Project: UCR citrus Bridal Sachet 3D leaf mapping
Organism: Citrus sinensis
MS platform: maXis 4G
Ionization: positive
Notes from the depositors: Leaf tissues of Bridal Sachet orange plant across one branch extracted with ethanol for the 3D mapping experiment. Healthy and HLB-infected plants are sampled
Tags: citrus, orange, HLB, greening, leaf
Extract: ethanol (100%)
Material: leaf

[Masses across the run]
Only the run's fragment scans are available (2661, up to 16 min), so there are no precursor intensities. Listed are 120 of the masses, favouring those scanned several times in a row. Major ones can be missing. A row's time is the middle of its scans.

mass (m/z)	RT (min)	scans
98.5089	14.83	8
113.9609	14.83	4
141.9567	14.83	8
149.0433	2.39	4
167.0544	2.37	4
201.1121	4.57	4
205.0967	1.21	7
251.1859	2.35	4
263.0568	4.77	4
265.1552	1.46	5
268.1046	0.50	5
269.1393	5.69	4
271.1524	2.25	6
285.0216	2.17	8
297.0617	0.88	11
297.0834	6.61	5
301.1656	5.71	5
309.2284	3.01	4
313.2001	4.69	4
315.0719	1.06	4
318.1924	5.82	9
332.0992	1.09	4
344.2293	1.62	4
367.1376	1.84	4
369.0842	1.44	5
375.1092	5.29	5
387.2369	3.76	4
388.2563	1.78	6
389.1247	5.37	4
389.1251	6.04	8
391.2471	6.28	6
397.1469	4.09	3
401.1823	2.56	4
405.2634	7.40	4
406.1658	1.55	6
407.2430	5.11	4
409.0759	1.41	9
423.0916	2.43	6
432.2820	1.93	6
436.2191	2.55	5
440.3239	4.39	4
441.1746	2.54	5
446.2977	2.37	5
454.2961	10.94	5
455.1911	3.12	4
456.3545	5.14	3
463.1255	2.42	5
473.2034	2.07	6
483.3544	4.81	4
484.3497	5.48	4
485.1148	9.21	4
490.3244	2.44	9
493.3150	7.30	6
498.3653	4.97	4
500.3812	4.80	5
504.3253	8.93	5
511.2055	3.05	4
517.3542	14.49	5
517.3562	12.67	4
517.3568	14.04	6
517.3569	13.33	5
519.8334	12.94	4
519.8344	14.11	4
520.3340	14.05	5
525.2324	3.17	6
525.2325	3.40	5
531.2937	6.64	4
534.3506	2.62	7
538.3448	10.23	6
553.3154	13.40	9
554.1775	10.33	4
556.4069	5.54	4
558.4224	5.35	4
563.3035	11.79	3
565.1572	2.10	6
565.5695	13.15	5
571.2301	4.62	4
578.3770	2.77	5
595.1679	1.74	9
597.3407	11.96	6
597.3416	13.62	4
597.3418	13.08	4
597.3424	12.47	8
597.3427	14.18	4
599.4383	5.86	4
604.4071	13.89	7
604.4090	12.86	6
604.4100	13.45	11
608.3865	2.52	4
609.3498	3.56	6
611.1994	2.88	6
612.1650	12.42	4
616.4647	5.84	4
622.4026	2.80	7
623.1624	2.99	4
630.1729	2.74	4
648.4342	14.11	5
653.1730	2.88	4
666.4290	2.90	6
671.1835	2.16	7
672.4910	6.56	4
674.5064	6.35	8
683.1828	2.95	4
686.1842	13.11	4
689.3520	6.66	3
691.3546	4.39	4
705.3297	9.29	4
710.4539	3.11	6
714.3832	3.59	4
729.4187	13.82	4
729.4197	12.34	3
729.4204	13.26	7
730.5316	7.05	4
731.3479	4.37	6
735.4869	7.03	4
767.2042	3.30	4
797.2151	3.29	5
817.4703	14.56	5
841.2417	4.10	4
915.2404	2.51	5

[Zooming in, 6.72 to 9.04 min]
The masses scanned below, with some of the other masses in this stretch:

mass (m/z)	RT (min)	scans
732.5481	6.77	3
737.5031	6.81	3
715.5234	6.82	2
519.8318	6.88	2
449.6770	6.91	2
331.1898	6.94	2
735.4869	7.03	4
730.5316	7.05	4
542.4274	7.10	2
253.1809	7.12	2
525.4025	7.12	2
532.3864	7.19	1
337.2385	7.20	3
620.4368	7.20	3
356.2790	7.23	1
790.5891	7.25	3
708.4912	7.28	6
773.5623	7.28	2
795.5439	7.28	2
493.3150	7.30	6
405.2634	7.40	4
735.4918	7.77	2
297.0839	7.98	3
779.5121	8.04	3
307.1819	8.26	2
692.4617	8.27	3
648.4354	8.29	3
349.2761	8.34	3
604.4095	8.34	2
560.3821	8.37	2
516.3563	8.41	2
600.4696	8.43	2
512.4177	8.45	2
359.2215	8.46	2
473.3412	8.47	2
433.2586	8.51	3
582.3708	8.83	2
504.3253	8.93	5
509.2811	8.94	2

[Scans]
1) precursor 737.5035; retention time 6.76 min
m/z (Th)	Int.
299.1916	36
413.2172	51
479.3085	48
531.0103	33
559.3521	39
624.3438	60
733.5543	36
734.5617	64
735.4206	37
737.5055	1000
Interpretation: Ion formula probably C36H74NaO13+. Another ion of the same compound would help confirm this.

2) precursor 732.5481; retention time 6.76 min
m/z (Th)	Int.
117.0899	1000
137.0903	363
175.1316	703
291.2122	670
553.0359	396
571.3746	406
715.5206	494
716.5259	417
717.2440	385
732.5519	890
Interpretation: Ion formula probably C36H78NO13+. Another ion of the same compound would help confirm this.

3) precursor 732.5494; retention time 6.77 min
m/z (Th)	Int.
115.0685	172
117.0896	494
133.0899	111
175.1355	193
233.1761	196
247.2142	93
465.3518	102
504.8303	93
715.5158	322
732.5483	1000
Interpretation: Ion formula probably C36H78NO13+. Another ion of the same compound would help confirm this.

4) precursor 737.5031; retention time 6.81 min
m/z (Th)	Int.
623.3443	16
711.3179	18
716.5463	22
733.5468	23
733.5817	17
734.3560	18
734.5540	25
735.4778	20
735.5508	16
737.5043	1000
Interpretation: Ion formula probably C36H74NaO13+. Another ion of the same compound would help confirm this.

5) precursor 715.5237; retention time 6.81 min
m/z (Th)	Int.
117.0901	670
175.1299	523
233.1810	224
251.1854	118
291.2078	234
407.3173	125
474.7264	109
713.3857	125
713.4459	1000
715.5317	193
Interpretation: Ion formula probably C36H75O13+. This scan alone may not settle the call. Some main peaks are unassigned, so the spectrum may be mixed.

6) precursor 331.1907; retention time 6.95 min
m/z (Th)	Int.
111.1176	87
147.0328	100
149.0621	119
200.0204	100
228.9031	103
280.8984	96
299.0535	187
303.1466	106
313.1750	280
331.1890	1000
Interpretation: Ion formula probably C20H27O4+. This scan alone may not settle the call.

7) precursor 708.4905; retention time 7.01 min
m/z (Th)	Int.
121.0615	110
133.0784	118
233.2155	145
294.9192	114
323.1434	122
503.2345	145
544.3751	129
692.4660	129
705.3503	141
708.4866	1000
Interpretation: Composition C36H70NO12+; not identified further. This scan alone may not settle the call.

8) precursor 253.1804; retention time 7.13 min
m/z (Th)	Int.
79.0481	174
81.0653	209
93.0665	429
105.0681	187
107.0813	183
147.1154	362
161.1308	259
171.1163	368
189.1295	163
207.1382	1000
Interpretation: Likely formula C15H24O3 ([M+H]+, ion C15H25O3+). This scan alone may not settle the call.
Peaks: 105.0681 C8H9+ | 147.1154 C11H15+ | 161.1308 C12H17+ (C3H8O3 lost) | 171.1163 C13H15+ | 207.1382 C13H19O2+ (C2H6O lost)

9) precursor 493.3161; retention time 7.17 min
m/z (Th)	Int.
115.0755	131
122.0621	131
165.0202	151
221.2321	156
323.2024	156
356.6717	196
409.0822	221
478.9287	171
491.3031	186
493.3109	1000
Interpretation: Ion formula probably C26H46NaO7+. Another ion of the same compound would help confirm this.

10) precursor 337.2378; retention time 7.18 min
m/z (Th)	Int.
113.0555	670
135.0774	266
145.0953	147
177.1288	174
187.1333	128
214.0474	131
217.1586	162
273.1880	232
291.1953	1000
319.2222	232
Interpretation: Composition C20H33O4+; not identified further.

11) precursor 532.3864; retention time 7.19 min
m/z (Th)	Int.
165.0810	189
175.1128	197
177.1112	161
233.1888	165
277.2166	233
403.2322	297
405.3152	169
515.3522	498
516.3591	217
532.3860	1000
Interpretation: Ion formula probably C28H54NO8+. This scan alone may not settle the call.

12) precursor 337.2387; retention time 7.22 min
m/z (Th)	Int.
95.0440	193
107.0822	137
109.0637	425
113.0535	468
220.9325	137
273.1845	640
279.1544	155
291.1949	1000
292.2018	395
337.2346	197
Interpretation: Ion formula probably C20H33O4+.

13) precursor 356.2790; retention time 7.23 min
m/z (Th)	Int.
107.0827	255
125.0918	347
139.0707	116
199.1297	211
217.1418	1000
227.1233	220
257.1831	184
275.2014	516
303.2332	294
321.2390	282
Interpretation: Ion formula probably C20H38NO4+.
Peaks: 217.1418 C11H21O4+ | 275.2014 C18H27O2+ | 303.2332 C20H31O2+ (2 H2O + NH3 lost) | 321.2390 C20H33O3+ (H2O + NH3 lost)

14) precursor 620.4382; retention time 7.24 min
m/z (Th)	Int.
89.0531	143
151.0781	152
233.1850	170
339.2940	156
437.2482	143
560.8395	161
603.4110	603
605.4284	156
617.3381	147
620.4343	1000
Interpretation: Composition C32H62NO10+; not identified further. This scan alone may not settle the call.

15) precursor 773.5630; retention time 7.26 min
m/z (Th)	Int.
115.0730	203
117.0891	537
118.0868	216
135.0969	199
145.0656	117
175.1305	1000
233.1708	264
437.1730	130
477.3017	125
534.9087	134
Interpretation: Small ions: 118.0868 C5H12NO2+.

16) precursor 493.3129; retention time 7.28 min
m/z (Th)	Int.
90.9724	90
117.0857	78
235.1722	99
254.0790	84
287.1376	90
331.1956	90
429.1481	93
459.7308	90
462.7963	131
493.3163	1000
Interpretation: Composition C26H46NaO7+; not identified further. Another ion of the same compound would help confirm this.

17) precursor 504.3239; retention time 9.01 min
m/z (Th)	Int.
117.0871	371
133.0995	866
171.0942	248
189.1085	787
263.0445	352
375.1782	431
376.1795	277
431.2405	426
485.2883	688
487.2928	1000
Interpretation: Ion formula probably C31H42N3O3+. This scan alone may not settle the call.
Peaks: 133.0995 C10H13+ | 487.2928 C31H39N2O3+ (NH3 lost)

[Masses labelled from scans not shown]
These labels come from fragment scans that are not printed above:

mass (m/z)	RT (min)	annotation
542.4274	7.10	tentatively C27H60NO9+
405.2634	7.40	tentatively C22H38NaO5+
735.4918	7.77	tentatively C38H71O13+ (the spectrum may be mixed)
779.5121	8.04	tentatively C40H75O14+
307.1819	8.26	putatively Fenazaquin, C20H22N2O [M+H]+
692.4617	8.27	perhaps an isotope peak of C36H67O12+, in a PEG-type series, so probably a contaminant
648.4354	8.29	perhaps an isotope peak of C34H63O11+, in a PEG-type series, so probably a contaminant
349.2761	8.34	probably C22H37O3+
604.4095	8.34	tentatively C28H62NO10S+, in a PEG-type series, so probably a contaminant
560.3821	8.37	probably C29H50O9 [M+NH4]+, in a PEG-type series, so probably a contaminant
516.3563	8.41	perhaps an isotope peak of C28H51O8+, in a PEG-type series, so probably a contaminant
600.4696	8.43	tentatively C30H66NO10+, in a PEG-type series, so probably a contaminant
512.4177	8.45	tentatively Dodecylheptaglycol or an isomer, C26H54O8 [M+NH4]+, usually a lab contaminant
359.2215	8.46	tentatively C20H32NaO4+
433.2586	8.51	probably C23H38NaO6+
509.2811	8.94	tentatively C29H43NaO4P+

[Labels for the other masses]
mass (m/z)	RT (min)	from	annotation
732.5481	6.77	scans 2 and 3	tentatively C36H78NO13+
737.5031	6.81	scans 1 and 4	tentatively C36H74NaO13+
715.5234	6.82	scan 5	tentatively C36H75O13+ (the spectrum may be mixed)
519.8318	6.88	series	likely a PEG-type polymer or detergent, in a series with steps of C2H4O
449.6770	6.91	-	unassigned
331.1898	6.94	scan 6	tentatively C20H27O4+
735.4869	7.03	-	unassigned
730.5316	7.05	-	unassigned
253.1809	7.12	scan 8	probably C15H24O3 [M+H]+
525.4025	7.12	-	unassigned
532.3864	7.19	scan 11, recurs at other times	tentatively C28H54NO8+ (perhaps background, or a peak's tail)
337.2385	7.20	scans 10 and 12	probably C20H33O4+
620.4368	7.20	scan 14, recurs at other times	probably C32H62NO10+ (perhaps background, or a peak's tail)
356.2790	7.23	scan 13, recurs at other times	tentatively C20H38NO4+ (perhaps background, or a peak's tail)
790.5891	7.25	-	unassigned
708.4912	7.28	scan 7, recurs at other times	probably C36H70NO12+ (perhaps background, or a peak's tail)
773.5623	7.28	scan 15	unassigned
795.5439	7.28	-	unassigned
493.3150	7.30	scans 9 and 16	tentatively C26H46NaO7+
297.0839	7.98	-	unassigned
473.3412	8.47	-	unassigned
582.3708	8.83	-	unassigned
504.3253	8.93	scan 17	tentatively C31H42N3O3+